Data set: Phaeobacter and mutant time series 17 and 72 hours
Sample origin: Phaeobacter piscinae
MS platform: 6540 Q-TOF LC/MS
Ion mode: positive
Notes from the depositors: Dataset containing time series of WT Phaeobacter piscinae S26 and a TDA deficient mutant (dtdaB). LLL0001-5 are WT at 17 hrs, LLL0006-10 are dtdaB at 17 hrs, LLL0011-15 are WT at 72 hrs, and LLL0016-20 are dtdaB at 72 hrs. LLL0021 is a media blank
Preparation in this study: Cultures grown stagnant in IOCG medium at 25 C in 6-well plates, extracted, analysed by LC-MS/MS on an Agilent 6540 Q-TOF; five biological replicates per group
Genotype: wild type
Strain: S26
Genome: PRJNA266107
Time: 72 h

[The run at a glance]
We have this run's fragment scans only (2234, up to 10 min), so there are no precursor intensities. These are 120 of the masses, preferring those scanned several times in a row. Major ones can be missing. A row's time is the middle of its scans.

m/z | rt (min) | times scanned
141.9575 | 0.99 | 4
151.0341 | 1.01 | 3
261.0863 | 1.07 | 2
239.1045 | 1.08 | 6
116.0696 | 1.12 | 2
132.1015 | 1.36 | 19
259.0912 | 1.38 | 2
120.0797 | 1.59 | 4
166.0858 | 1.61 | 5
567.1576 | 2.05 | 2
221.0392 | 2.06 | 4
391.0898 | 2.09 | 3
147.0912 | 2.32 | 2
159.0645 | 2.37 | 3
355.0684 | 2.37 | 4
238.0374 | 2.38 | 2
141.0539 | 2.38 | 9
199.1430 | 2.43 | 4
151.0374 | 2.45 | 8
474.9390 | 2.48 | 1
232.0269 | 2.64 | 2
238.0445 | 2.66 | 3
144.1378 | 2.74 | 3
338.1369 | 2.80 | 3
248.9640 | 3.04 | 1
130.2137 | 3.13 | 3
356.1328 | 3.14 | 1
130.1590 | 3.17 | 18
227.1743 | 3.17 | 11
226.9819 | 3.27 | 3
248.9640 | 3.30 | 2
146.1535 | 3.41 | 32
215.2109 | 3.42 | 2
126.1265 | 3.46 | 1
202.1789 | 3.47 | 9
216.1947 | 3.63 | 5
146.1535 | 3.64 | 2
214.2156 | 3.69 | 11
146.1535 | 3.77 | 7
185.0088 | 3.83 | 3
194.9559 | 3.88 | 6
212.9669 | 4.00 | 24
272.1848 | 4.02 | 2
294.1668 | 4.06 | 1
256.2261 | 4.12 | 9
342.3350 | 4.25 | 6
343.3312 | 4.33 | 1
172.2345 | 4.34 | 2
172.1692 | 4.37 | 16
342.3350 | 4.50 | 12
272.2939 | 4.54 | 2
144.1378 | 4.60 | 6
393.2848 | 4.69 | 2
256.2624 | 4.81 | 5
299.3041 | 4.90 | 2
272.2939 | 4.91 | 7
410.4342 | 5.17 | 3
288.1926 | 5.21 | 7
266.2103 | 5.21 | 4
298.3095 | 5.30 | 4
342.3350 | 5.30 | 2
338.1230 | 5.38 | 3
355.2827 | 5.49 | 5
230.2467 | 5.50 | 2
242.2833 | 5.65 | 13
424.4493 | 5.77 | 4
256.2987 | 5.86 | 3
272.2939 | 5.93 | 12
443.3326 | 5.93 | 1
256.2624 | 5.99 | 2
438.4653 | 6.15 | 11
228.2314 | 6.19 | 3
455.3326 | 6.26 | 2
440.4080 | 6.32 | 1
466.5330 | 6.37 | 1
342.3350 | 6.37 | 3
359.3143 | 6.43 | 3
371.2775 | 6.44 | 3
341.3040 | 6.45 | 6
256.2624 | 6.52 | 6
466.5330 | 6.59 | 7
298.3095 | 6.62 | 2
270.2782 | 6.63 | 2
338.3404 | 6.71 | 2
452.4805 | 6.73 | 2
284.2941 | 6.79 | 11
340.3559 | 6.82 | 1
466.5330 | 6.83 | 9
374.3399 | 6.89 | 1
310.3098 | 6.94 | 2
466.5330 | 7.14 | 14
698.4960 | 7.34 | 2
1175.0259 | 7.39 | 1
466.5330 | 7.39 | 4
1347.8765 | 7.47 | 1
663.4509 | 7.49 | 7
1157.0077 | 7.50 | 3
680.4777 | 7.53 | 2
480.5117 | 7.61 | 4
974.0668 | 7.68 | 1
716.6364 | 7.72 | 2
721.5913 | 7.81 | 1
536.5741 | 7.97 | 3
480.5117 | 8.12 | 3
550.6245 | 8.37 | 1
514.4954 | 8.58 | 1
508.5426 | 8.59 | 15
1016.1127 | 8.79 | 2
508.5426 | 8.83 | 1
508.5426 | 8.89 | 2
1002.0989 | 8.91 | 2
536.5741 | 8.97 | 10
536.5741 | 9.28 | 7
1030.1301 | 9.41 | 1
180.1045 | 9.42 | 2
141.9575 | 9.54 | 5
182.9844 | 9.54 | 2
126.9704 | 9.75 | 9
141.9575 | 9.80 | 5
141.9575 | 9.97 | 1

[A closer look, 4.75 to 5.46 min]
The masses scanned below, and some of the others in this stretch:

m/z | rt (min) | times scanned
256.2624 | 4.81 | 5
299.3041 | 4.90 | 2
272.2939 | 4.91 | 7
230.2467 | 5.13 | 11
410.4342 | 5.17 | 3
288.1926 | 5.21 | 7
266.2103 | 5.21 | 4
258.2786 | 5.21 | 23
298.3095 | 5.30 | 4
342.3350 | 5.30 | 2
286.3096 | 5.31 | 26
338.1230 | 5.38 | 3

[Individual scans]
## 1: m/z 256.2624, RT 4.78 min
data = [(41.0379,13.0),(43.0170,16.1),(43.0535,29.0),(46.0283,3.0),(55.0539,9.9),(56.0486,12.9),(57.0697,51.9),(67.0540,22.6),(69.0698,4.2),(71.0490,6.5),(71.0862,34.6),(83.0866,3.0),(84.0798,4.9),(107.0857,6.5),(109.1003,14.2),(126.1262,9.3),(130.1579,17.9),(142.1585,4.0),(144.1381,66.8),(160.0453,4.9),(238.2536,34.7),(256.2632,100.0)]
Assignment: Assigned ions: 144.1381 C8H18NO+, 57.0697 C4H9+. Ion C16H34NO+, likely [M+H]+ of C16H33NO; structure open.

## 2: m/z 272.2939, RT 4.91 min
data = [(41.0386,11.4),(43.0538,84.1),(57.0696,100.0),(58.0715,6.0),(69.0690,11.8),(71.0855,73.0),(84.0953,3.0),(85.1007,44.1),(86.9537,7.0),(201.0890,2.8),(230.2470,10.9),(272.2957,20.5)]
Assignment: Peaks explained: 85.1007 C6H13+, 71.0855 C5H11+, 57.0696 C4H9+, 43.0538 C3H7+. Ion C17H38NO+, likely [M+H]+ of C17H37NO; structure open.
Ranked candidates for C17H37NO [M+H]+:
- 0.12 CCCCCCCCCCCCCCCCCON (in silico)
- 0.11 N-heptadecylhydroxylamine, CCCCCCCCCCCCCCCCCNO
- 0.04 N-heptadecan-2-ylhydroxylamine, CCCCCCCCCCCCCCCC(C)NO
- 0.73 not listed

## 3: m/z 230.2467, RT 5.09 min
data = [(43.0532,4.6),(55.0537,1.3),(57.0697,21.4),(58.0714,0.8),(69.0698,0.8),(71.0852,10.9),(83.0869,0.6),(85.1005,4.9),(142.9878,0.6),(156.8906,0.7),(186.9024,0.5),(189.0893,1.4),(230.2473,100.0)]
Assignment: Fragment formulas: 71.0852 C5H11+, 57.0697 C4H9+. Composition C14H32NO+; not identified further.

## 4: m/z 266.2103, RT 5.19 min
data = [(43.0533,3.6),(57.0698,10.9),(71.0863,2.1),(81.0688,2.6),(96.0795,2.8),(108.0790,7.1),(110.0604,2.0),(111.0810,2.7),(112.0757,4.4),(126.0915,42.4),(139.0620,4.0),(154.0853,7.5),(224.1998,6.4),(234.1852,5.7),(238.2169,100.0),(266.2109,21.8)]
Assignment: Assigned ions: 238.2169 C15H28NO+, 234.1852 C15H24NO+, 224.1998 C14H26NO+, 154.0853 C8H12NO2+, 126.0915 C7H12NO+, 57.0698 C4H9+. Composition C16H28NO2+; not identified further.

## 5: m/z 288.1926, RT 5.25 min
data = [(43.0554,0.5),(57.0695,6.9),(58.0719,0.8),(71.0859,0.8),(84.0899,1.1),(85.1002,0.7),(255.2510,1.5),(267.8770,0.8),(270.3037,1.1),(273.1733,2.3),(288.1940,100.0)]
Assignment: Composition C16H27NNaO2+; not identified further. Another ion of the same compound would help confirm this.

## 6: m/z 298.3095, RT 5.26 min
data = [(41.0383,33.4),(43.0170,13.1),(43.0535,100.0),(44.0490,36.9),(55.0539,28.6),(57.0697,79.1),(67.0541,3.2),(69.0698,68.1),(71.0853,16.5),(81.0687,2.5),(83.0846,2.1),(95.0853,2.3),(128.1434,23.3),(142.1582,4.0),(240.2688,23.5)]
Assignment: Assigned ions: 69.0698 C5H9+, 57.0697 C4H9+, 55.0539 C4H7+, 44.0490 C2H6N+, 43.0535 C3H7+, 41.0383 C3H5+. Ion C19H40NO+, likely [M+H]+ of C19H39NO; structure open.

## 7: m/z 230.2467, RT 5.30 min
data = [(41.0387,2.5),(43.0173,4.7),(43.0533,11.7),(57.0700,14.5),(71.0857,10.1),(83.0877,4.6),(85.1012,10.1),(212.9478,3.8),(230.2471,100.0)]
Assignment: Peaks explained: 85.1012 C6H13+, 71.0857 C5H11+, 57.0700 C4H9+, 43.0533 C3H7+. Composition C14H32NO+; not identified further.

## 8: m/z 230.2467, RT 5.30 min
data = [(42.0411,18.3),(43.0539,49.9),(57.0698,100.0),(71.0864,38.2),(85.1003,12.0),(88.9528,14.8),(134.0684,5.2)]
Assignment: Assigned product ions: 85.1003 C6H13+, 71.0864 C5H11+, 57.0698 C4H9+, 43.0539 C3H7+. Composition C14H32NO+; not identified further.

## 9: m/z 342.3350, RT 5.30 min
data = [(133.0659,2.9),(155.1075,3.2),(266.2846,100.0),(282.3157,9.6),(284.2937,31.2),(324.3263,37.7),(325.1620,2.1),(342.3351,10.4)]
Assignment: Fragment formulas: 324.3263 C21H42NO+, 284.2937 C18H38NO+, 282.3157 C19H40N+, 266.2846 C18H36N+. Ion C21H44NO2+, likely [M+H]+ of C21H43NO2; structure open.

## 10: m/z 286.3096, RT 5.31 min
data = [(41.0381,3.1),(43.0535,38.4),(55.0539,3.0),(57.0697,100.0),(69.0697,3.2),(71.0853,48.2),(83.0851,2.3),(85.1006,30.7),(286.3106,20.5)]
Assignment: Assigned ions: 71.0853 C5H11+, 57.0697 C4H9+, 43.0535 C3H7+. Composition C18H40NO+; not identified further.

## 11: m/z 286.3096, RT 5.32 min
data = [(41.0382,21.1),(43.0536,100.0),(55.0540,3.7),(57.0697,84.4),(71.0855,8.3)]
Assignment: Peaks explained: 71.0855 C5H11+, 57.0697 C4H9+, 43.0536 C3H7+, 41.0382 C3H5+. Composition C18H40NO+; not identified further.

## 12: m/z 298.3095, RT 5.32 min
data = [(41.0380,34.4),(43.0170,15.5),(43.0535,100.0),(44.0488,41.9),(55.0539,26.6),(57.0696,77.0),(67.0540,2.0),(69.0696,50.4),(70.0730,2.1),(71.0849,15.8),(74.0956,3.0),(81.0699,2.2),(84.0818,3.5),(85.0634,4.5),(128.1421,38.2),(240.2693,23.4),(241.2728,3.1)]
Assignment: Ion C19H40NO+, likely [M+H]+ of C19H39NO; structure open.

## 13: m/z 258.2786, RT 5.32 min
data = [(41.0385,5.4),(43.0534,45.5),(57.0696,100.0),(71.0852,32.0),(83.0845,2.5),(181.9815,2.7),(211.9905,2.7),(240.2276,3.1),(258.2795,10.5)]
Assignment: Assigned product ions: 71.0852 C5H11+, 57.0696 C4H9+, 43.0534 C3H7+. Composition C16H36NO+; not identified further.

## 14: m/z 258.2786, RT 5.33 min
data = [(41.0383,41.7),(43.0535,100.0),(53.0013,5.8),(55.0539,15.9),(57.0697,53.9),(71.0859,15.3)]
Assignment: Composition C16H36NO+; not identified further.

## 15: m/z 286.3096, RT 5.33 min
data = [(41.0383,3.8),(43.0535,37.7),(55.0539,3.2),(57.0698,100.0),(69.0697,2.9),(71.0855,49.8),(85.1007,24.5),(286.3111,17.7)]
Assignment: Peaks explained: 71.0855 C5H11+, 57.0698 C4H9+, 43.0535 C3H7+. Composition C18H40NO+; not identified further.

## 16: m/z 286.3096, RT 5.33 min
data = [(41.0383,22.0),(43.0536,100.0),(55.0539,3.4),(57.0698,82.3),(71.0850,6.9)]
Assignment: Fragments: 57.0698 C4H9+, 43.0536 C3H7+, 41.0383 C3H5+. Composition C18H40NO+; not identified further.

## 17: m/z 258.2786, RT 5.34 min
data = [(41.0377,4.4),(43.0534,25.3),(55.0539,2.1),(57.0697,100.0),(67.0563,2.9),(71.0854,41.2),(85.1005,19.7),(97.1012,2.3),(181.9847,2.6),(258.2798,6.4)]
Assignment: Assigned product ions: 71.0854 C5H11+, 57.0697 C4H9+, 43.0534 C3H7+. Composition C16H36NO+; not identified further.

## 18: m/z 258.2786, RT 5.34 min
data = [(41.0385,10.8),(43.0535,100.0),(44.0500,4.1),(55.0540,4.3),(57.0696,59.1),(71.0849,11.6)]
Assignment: Fragments: 71.0849 C5H11+, 57.0696 C4H9+, 55.0540 C4H7+, 44.0500 C2H6N+, 43.0535 C3H7+, 41.0385 C3H5+. Composition C16H36NO+; not identified further.

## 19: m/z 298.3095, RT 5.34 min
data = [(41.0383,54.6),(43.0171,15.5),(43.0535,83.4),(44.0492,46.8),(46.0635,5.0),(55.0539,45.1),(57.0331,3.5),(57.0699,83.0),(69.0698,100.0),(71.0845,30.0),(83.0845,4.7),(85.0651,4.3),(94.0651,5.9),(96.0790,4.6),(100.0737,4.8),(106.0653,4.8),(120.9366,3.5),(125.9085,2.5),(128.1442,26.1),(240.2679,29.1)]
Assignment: Assigned ions: 69.0698 C5H9+, 43.0535 C3H7+. Ion C19H40NO+, likely [M+H]+ of C19H39NO; structure open.

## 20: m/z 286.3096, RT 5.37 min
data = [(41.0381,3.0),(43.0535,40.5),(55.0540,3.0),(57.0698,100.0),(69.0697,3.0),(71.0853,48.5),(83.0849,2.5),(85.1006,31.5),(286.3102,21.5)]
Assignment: Fragments: 85.1006 C6H13+, 71.0853 C5H11+, 57.0698 C4H9+, 43.0535 C3H7+. Composition C18H40NO+; not identified further.

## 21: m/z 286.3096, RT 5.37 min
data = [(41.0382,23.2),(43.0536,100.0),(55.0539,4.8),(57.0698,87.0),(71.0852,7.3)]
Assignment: Assigned product ions: 71.0852 C5H11+, 57.0698 C4H9+, 43.0536 C3H7+, 41.0382 C3H5+. Composition C18H40NO+; not identified further.

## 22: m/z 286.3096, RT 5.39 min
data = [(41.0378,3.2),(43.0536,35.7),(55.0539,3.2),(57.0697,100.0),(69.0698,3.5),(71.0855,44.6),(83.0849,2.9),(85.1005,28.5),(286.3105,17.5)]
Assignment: Composition C18H40NO+; not identified further.

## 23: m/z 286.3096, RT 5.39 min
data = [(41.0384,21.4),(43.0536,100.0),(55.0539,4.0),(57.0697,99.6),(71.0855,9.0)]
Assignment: Fragments: 71.0855 C5H11+, 57.0697 C4H9+, 55.0539 C4H7+, 43.0536 C3H7+, 41.0384 C3H5+. Composition C18H40NO+; not identified further.

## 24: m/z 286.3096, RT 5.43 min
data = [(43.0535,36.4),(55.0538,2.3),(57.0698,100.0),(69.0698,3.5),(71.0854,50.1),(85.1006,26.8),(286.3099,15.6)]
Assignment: Assigned ions: 71.0854 C5H11+, 57.0698 C4H9+. Composition C18H40NO+; not identified further.

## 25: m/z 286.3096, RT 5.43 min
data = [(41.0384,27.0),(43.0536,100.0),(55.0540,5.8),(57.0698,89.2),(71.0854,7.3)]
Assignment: Composition C18H40NO+; not identified further.

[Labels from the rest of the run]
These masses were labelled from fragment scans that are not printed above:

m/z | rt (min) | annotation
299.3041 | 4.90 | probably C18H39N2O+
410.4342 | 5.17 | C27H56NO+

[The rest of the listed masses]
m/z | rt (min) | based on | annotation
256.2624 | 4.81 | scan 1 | probably C16H33NO [M+H]+
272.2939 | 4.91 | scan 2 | probably C17H37NO [M+H]+
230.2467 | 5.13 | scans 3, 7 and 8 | C14H32NO+
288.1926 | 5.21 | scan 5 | probably C16H27NNaO2+
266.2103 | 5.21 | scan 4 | C16H28NO2+
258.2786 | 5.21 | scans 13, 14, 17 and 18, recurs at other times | C16H36NO+ (perhaps background, or a peak's tail)
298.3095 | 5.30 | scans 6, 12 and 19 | probably C19H39NO [M+H]+
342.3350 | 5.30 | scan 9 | probably C21H43NO2 [M+H]+
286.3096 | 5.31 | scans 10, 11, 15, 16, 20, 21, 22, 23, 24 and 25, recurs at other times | C18H40NO+ (perhaps background, or a peak's tail)
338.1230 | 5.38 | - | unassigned